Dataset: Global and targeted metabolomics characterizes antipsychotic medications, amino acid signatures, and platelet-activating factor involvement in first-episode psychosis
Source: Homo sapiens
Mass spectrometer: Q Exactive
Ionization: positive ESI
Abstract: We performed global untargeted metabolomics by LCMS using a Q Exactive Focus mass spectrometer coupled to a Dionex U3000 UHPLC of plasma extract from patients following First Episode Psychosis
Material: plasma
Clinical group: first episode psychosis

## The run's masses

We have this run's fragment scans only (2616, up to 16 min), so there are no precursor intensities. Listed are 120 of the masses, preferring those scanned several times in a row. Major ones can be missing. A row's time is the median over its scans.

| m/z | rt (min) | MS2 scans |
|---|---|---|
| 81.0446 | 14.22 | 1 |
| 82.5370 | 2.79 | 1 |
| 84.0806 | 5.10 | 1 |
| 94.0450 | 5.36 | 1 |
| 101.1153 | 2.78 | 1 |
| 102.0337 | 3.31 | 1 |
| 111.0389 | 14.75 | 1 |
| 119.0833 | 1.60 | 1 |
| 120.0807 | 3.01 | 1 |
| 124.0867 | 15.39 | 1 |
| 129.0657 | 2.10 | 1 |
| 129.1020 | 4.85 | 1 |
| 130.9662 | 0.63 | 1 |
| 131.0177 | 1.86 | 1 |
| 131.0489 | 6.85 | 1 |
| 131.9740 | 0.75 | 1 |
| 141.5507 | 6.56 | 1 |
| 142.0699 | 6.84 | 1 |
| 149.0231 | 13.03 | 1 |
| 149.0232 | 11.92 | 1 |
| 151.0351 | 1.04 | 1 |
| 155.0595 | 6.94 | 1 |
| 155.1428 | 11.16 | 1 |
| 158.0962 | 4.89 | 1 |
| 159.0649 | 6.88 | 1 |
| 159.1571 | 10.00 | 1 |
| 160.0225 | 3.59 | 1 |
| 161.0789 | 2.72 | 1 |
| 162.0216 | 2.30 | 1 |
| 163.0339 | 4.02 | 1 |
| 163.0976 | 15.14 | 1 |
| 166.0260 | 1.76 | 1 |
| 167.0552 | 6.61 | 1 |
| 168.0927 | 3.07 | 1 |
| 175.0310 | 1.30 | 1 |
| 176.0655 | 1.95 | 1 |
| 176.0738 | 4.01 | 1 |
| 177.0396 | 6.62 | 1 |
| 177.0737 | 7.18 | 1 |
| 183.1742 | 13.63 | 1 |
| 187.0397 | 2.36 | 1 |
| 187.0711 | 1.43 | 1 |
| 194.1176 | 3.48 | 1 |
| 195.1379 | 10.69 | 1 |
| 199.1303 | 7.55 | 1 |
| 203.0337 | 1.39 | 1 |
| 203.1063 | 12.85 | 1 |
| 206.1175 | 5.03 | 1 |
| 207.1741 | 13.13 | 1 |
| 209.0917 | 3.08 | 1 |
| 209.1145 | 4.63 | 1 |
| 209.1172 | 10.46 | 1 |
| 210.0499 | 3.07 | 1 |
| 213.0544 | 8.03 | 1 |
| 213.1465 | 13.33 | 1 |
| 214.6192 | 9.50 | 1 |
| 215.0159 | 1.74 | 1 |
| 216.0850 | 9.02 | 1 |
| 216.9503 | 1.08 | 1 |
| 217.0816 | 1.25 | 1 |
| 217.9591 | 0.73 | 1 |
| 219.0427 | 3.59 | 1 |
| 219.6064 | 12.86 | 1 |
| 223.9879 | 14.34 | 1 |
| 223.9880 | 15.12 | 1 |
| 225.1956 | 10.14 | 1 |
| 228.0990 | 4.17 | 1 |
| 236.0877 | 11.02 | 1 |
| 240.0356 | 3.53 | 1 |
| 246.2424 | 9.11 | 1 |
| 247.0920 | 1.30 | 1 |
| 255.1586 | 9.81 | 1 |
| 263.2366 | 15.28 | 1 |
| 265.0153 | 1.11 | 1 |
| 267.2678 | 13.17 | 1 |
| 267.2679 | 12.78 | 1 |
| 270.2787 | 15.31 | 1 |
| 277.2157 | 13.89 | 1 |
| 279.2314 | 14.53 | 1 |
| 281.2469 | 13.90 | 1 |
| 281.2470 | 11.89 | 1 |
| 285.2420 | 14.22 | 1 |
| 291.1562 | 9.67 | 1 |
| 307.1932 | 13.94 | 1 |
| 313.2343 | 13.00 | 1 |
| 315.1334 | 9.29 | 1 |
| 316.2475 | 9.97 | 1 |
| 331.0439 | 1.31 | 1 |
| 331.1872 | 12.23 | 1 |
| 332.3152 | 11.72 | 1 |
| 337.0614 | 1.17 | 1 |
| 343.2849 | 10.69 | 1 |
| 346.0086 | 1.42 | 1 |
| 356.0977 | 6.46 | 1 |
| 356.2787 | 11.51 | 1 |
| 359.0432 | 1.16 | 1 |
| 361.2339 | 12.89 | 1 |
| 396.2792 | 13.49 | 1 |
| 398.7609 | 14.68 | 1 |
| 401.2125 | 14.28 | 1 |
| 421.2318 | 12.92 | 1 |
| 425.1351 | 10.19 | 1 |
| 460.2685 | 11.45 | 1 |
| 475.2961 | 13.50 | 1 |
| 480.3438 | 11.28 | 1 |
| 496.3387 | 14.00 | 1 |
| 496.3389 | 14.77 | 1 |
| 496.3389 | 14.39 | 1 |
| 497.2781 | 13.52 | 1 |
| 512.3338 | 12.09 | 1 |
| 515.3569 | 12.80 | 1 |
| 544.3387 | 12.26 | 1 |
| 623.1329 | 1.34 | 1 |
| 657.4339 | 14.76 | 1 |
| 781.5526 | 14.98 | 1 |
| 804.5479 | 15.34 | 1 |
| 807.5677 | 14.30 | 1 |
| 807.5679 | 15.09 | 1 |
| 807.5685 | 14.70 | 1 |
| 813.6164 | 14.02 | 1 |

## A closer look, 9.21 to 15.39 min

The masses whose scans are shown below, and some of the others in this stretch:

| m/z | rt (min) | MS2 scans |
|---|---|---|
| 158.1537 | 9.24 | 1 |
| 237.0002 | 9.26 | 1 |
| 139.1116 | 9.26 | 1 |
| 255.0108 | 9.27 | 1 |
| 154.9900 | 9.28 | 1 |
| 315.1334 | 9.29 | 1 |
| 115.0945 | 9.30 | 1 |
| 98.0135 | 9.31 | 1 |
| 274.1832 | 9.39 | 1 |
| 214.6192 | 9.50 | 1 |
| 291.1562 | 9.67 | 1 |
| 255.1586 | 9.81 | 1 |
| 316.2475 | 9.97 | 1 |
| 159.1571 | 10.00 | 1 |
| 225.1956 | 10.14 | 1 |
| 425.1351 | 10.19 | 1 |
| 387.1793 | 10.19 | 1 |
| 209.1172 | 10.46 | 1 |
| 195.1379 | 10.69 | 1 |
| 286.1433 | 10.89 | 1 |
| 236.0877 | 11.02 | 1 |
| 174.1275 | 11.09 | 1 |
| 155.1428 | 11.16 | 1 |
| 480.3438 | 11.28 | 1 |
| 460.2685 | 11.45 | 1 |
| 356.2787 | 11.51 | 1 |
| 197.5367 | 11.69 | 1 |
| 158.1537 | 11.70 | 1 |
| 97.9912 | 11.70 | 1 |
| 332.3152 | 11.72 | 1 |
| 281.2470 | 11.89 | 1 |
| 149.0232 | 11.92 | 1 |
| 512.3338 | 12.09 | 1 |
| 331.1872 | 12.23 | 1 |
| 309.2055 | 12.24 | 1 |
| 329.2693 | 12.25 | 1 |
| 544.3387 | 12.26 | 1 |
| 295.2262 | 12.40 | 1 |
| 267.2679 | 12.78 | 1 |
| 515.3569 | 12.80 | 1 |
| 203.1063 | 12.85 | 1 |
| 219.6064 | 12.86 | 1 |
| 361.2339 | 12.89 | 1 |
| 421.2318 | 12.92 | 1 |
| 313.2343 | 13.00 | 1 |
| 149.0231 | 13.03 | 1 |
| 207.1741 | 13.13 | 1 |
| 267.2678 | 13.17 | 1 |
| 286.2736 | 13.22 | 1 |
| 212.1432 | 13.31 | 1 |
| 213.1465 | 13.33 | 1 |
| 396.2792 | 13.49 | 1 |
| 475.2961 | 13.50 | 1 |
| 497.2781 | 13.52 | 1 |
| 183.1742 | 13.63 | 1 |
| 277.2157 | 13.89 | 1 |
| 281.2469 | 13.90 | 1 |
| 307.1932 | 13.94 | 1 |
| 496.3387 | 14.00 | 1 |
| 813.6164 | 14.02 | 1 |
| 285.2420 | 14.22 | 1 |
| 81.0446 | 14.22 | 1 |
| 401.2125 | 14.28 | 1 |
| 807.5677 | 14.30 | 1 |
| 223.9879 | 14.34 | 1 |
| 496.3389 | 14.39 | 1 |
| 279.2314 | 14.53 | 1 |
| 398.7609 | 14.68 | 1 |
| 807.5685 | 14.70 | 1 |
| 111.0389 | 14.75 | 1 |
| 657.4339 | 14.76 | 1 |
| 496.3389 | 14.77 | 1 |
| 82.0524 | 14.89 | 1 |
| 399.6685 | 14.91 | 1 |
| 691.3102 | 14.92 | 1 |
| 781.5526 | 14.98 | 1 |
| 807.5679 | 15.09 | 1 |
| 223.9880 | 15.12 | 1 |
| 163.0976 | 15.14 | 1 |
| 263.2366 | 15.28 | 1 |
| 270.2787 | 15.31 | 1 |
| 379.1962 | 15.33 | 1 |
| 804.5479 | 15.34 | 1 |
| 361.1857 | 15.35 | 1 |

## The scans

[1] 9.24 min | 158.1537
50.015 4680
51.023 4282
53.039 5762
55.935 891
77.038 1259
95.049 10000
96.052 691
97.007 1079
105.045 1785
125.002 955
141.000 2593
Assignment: Best ion formula, uncertain: C9H20NO+. The call may need more than this one scan.

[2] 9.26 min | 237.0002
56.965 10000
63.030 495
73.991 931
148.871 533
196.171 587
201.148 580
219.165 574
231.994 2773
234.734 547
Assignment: Reads as calcium adduct ion (CaC8H9N2O2S+).

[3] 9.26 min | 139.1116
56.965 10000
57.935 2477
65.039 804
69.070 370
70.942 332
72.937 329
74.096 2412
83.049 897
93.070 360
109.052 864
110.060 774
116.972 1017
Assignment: Best ion formula, uncertain: C9H15O+. Much of the strong signal is not assigned to this ion.

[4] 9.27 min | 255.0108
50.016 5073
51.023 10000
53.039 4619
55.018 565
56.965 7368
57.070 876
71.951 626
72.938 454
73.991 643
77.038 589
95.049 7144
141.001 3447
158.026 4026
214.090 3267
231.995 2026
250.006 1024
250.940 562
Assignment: By mass alone: 55.018 C3H3O+, 53.039 C4H5+, 51.023 C4H3+.

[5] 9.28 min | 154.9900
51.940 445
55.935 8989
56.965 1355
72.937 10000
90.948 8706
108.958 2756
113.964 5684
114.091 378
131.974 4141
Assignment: Reads as inorganic or metal-containing ion.

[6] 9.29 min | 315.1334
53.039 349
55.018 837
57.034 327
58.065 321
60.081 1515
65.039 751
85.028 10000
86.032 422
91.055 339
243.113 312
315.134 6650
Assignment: Ion formula C17H19N2O4+; adduct and structure open. This scan alone may not settle the call.
Fragment ions: 55.018 C3H3O+; 60.081 C3H10N+; 65.039 C5H5+; 85.028 C4H5O2+; 315.134 C17H19N2O4+ precursor

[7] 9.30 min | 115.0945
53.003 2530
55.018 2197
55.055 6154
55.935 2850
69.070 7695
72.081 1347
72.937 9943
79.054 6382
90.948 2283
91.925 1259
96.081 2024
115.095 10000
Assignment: Ion formula C6H12NO+; adduct and structure open. The selected precursor is its M+1 isotope peak.

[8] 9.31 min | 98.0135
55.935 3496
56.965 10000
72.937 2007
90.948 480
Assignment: Reads as inorganic or metal-containing ion.

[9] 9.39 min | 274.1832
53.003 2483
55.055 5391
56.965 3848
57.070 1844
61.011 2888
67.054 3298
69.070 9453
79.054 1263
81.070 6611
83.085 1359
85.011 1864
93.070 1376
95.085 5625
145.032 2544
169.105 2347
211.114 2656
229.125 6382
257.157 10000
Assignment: Best ion formula, uncertain: C14H28NO2S+.
Fragment ions: 53.003 C3HO+; 55.055 C4H7+; 57.070 C4H9+; 61.011 C2H5S+; 67.054 C5H7+; 69.070 C5H9+; 79.054 C6H7+; 81.070 C6H9+; 83.085 C6H11+; 85.011 C4H5S+; 93.070 C7H9+; 95.085 C7H11+; 145.032 C6H9O2S+; 169.105 C10H17S+; 211.114 C12H19OS+; 229.125 C12H21O2S+ (loss of C2H7N); 257.157 C14H25O2S+ (loss of NH3)

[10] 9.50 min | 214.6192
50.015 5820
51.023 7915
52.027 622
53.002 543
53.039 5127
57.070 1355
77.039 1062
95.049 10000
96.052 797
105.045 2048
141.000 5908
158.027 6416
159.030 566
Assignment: No confident match or formula.

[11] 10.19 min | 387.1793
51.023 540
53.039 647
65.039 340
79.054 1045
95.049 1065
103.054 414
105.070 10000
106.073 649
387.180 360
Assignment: [M+H]+ of C22H26O6; best candidate, uncertain: Cc1ccc(C2OC3COC(c4ccc(C)cc4)OC3C(C(O)CO)O2)cc1.
Ranked candidates for C22H26O6 [M+H]+: 0.57 Cc1ccc(C2OC3COC(c4ccc(C)cc4)OC3C(C(O)CO)O2)cc1; 0.43 not listed
Fragment ions: 51.023 C4H3+; 53.039 C4H5+; 79.054 C6H7+; 95.049 C6H7O+; 103.054 C8H7+; 105.070 C8H9+; 387.180 C22H27O6+ precursor

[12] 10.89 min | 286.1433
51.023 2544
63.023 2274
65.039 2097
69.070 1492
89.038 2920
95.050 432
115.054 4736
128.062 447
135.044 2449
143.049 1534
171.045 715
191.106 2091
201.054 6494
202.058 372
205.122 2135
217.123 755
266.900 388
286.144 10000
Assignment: Ion formula C17H20NO3+; adduct and structure open.
Fragment ions: 51.023 C4H3+; 63.023 C5H3+; 65.039 C5H5+; 69.070 C5H9+; 89.038 C7H5+; 95.050 C6H7O+; 115.054 C9H7+; 135.044 C8H7O2+; 143.049 C10H7O+; 171.045 C11H7O2+; 191.106 C12H15O2+ (loss of C5H5NO); 201.054 C12H9O3+ (loss of C5H11N); 205.122 C13H17O2+ (loss of C4H3NO); 217.123 C14H17O2+ (loss of C3H3NO); 286.144 C17H20NO3+ precursor

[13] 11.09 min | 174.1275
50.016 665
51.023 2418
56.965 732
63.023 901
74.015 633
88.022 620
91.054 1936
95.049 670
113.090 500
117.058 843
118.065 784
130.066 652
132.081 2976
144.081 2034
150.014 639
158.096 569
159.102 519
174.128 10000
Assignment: Ion formula C12H16N+; adduct and structure open.
Ranked candidates for C12H15N [M+H]+: 0.21 2,2,4-Trimethyl-1,2-dihydroquinoline, CC1=CC(C)(C)Nc2ccccc21; 0.79 not listed
Fragment ions: 50.016 C4H2+•; 51.023 C4H3+; 63.023 C5H3+; 91.054 C7H7+ (loss of C5H9N); 117.058 C8H7N+•; 118.065 C8H8N+ (loss of C4H8); 130.066 C9H8N+ (loss of C3H8); 132.081 C9H10N+ (loss of C3H6); 144.081 C10H10N+ (loss of C2H6); 158.096 C11H12N+ (loss of CH4); 174.128 C12H16N+ precursor

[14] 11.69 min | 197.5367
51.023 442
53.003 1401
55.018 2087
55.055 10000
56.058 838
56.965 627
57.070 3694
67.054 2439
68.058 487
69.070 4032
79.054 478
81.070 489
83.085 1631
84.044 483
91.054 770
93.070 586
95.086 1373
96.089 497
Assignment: No confident match or formula.

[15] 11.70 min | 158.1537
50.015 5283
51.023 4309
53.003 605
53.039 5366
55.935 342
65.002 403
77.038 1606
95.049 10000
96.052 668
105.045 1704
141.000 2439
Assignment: No annotation.

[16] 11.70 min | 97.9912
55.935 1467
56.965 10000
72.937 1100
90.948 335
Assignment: Reads as inorganic or metal-containing ion.

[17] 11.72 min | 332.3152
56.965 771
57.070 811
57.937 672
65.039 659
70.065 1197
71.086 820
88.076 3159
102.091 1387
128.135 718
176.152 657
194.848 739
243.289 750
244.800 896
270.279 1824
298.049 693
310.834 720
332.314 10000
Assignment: Ion formula C19H42NO3+; adduct and structure open.
Ranked candidates for C19H41NO3 [M+H]+: 0.13 2-[3-dodecoxypropyl(2-hydroxyethyl)amino]ethanol, CCCCCCCCCCCCOCCCN(CCO)CCO; 0.87 not listed
Fragment ions: 57.070 C4H9+; 65.039 C5H5+; 70.065 C4H8N+; 71.086 C5H11+; 88.076 C4H10NO+; 102.091 C5H12NO+; 270.279 C17H36NO+ (loss of C2H6O2); 332.314 C19H42NO3+ precursor

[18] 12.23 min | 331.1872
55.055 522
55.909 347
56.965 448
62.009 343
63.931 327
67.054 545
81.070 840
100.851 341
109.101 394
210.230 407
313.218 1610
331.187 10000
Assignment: Best ion formula, uncertain: C18H28NaO4+.

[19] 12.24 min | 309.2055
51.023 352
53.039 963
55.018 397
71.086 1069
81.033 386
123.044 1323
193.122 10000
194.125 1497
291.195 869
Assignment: Best ion formula, uncertain: C18H29O4+.
Fragment ions: 53.039 C4H5+; 71.086 C5H11+; 123.044 C7H7O2+; 193.122 C12H17O2+; 291.195 C18H27O3+ (loss of H2O)

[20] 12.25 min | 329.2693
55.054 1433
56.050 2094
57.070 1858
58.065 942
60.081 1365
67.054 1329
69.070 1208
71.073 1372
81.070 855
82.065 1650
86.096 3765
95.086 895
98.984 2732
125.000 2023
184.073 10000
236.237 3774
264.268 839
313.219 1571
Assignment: By mass alone: 95.086 C7H11+, 86.096 C5H12N+, 82.065 C5H8N+, 81.070 C6H9+, 69.070 C5H9+, 67.054 C5H7+, 60.081 C3H10N+, 58.065 C3H8N+, 57.070 C4H9+, 56.050 C3H6N+, 55.054 C4H7+.

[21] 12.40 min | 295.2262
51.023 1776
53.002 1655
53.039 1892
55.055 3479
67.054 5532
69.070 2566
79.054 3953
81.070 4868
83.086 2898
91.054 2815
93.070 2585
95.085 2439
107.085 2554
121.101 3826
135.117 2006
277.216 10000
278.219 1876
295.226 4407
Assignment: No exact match. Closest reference: FA 18:4 ([M+H]+ 277.2162), shifted by +18.0106 (+H2O). That gives C18H31O3+. The scaffold is a hypothesis.
Fragment ions: 51.023 C4H3+; 53.039 C4H5+; 55.055 C4H7+; 67.054 C5H7+; 69.070 C5H9+; 79.054 C6H7+; 81.070 C6H9+; 83.086 C6H11+; 91.054 C7H7+; 93.070 C7H9+; 95.085 C7H11+; 107.085 C8H11+; 121.101 C9H13+; 135.117 C10H15+; 295.226 C18H31O3+ precursor

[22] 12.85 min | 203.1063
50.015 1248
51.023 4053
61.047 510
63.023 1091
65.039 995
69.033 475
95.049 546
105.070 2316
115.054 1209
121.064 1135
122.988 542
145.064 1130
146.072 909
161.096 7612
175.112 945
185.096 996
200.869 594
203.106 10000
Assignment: Ion formula C13H15O2+; adduct and structure open.
Fragment ions: 50.015 C4H2+•; 51.023 C4H3+; 63.023 C5H3+; 65.039 C5H5+; 69.033 C4H5O+; 95.049 C6H7O+; 105.070 C8H9+ (loss of C5H6O2); 115.054 C9H7+ (loss of C4H8O2); 121.064 C8H9O+ (loss of C5H6O); 145.064 C10H9O+ (loss of C3H6O); 146.072 C10H10O+•; 161.096 C11H13O+ (loss of C2H2O); 175.112 C12H15O+ (loss of CO); 185.096 C13H13O+ (loss of H2O); 203.106 C13H15O2+ precursor

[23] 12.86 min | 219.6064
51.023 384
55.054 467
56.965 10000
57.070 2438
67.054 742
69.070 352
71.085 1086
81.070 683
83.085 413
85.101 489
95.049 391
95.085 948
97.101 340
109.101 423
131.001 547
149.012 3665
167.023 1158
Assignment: No confident match or formula.

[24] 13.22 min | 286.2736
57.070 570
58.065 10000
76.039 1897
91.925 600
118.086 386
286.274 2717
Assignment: Likely formula C17H35NO2 ([M+H]+, ion C17H36NO2+).
Ranked candidates for C17H35NO2 [M+H]+: 0.10 dodecyl 3-(dimethylamino)propanoate, CCCCCCCCCCCCOC(=O)CCN(C)C; 0.90 not listed
Fragment ions: 57.070 C4H9+; 58.065 C3H8N+; 76.039 C2H6NO2+; 286.274 C17H36NO2+ precursor

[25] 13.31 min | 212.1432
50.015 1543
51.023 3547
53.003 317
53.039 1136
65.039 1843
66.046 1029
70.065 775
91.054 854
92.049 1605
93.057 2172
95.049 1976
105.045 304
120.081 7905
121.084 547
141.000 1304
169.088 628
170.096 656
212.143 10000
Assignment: Ion formula C15H18N+; adduct and structure open. Likely class: Benzene and substituted derivatives.
Fragment ions: 50.015 C4H2+•; 51.023 C4H3+; 53.039 C4H5+; 65.039 C5H5+; 70.065 C4H8N+; 91.054 C7H7+; 92.049 C6H6N+; 93.057 C6H7N+•; 120.081 C8H10N+ (loss of C7H8); 170.096 C12H12N+ (loss of C3H6); 212.143 C15H18N+ precursor

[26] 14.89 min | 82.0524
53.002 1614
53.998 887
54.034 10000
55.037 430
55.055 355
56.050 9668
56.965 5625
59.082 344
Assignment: By mass alone: 54.034 C3H4N+.

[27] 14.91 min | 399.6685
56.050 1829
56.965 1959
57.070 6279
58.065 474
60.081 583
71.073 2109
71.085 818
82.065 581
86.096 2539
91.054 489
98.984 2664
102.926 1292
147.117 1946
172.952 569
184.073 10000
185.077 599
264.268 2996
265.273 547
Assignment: By mass alone: 147.117 C11H15+, 86.096 C5H12N+, 82.065 C5H8N+, 71.085 C5H11+, 60.081 C3H10N+, 57.070 C4H9+, 56.050 C3H6N+.

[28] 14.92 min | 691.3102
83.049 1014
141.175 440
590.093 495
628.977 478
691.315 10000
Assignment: Best ion formula, uncertain: C34H54NaO9P2+. Another ion of the same compound would help confirm this.

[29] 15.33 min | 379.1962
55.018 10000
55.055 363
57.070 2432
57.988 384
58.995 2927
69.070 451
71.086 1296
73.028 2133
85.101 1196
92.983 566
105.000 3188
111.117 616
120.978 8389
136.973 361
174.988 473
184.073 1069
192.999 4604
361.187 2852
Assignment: Likely 3-[(3-dodecoxy-3-oxopropyl)disulfanyl]propanoic acid, CCCCCCCCCCCCOC(=O)CCSSCCC(=O)O or a close isomer (C18H34O4S2, [M+H]+). Likely class: Carboxylic acids and derivatives.
Fragment ions: 55.018 C3H3O+; 57.070 C4H9+; 58.995 C2H3S+; 69.070 C5H9+; 71.086 C5H11+; 73.028 C3H5O2+; 85.101 C6H13+; 92.983 C2H5S2+; 105.000 C3H5O2S+; 111.117 C8H15+; 120.978 C3H5OS2+; 174.988 C6H7O2S2+; 192.999 C6H9O3S2+; 361.187 C18H33O3S2+ (loss of H2O)

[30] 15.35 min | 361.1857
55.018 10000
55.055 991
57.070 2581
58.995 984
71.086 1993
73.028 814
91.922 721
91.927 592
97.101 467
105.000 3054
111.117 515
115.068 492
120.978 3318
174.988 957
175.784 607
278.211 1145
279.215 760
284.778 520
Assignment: Elutes with scan 29, and the two masses fit one molecule, C18H34O4S2, as [M+H]+ there and [M+H-H2O]+ here. That would make the ion C18H33O3S2+.
Fragment ions: 55.018 C3H3O+; 55.055 C4H7+; 57.070 C4H9+; 58.995 C2H3S+; 71.086 C5H11+; 73.028 C3H5O2+; 97.101 C7H13+; 105.000 C3H5O2S+; 111.117 C8H15+; 120.978 C3H5OS2+; 174.988 C6H7O2S2+; 279.215 C18H31S+ (loss of H2O3S)

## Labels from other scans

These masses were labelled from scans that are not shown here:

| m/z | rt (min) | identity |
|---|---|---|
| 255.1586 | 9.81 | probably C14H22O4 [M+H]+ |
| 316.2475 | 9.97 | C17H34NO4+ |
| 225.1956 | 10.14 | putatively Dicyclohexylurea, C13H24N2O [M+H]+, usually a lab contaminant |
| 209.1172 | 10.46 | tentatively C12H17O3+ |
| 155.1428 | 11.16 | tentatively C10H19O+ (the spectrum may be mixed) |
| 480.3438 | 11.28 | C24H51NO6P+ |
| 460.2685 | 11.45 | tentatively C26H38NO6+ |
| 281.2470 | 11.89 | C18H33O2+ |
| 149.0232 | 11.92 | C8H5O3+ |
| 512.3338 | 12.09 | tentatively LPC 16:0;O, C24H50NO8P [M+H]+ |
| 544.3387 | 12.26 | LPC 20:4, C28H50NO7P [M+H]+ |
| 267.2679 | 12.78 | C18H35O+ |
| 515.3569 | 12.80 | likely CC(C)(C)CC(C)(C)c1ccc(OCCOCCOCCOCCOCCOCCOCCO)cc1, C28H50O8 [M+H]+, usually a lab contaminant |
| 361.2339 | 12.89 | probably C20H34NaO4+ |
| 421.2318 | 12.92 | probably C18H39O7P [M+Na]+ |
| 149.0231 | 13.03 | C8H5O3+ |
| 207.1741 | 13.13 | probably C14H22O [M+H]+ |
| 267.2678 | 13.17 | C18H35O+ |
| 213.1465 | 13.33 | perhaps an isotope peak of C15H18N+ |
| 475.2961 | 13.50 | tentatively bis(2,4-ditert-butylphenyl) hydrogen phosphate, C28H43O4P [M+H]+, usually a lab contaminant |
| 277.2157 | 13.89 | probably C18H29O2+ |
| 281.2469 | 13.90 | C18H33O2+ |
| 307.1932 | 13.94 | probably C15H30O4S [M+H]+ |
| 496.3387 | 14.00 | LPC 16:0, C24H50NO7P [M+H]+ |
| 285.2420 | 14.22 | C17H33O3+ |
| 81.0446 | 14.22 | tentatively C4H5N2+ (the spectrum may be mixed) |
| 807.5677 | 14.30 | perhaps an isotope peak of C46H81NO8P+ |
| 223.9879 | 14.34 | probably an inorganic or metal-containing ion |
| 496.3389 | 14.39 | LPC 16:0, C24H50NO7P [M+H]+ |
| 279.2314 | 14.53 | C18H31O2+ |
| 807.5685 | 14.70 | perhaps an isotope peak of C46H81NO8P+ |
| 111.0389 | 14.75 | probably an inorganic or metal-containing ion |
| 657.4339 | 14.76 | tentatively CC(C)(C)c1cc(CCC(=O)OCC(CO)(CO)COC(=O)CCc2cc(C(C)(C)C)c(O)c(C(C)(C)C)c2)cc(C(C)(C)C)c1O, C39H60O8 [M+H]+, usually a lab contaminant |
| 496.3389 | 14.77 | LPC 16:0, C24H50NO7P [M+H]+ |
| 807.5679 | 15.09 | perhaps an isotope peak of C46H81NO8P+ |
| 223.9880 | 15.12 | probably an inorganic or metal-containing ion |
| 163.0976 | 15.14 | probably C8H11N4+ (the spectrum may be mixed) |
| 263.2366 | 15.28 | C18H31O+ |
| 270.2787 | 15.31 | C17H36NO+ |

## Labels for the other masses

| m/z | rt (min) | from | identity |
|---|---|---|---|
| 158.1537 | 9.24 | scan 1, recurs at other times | tentatively C9H20NO+ (perhaps background, or a peak's tail) |
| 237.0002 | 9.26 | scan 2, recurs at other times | probably a calcium adduct ion (perhaps background, or a peak's tail) |
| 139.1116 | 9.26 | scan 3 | tentatively C9H15O+ (the spectrum may be mixed) |
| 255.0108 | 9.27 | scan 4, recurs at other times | unknown (perhaps background, or a peak's tail) |
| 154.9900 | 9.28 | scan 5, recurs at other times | probably an inorganic or metal-containing ion (perhaps background, or a peak's tail) |
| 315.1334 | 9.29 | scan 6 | probably C17H19N2O4+ |
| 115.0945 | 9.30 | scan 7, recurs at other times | perhaps an isotope peak of C6H12NO+ (perhaps background, or a peak's tail) |
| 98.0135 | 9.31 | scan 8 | probably an inorganic or metal-containing ion |
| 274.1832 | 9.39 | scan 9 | tentatively C14H28NO2S+ |
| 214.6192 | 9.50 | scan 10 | unknown |
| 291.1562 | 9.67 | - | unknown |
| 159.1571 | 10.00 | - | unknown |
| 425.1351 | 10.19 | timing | probably [M+K]+ of the molecule that gives 387.1793 (C22H26O6) |
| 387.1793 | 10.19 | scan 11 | tentatively Cc1ccc(C2OC3COC(c4ccc(C)cc4)OC3C(C(O)CO)O2)cc1, C22H26O6 [M+H]+ |
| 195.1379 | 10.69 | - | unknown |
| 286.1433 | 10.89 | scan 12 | C17H20NO3+ |
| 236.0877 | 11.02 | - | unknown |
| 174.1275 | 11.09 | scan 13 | C12H16N+ |
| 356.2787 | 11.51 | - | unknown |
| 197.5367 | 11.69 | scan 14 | unknown |
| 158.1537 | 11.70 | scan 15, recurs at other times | unknown (perhaps background, or a peak's tail) |
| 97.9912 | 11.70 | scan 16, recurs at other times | probably an inorganic or metal-containing ion (perhaps background, or a peak's tail) |
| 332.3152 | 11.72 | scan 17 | C19H42NO3+ |
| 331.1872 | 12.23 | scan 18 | tentatively C18H28NaO4+ |
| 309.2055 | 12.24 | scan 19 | tentatively C18H29O4+ |
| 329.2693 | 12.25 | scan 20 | unknown |
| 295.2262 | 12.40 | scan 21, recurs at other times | C18H31O3+ (perhaps background, or a peak's tail) |
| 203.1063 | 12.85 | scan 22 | C13H15O2+ |
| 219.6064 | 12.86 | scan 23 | unknown |
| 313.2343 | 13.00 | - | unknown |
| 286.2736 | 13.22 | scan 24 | probably C17H35NO2 [M+H]+ |
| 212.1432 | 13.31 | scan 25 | C15H18N+ |
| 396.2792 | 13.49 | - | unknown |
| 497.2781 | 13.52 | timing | probably [M+Na]+ of the molecule that gives 475.2961 (C28H43O4P), usually a lab contaminant |
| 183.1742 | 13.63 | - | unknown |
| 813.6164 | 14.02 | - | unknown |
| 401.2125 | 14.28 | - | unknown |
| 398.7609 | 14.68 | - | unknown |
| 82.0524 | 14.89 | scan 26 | unknown |
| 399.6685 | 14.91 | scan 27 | unknown |
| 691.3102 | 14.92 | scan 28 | tentatively C34H54NaO9P2+ |
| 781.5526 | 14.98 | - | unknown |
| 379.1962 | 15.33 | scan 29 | likely 3-[(3-dodecoxy-3-oxopropyl)disulfanyl]propanoic acid or an isomer, C18H34O4S2 [M+H]+ |
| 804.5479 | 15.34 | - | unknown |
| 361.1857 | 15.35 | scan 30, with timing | probably [M+H-H2O]+ of the molecule that gives 379.1962 (C18H34O4S2) |

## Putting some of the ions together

- At 10.19 min, 2 masses probably come from one molecule, tentatively Cc1ccc(C2OC3COC(c4ccc(C)cc4)OC3C(C(O)CO)O2)cc1 (C22H26O6): 387.1793 [M+H]+ and 425.1351 [M+K]+.
- At 13.50 min, 2 masses probably come from one molecule, tentatively bis(2,4-ditert-butylphenyl) hydrogen phosphate (C28H43O4P), usually a lab contaminant: 475.2961 [M+H]+ and 497.2781 [M+Na]+.
- At 15.33 min, 2 masses probably come from one molecule, likely 3-[(3-dodecoxy-3-oxopropyl)disulfanyl]propanoic acid or an isomer (C18H34O4S2): 379.1962 [M+H]+ and 361.1857 [M+H-H2O]+.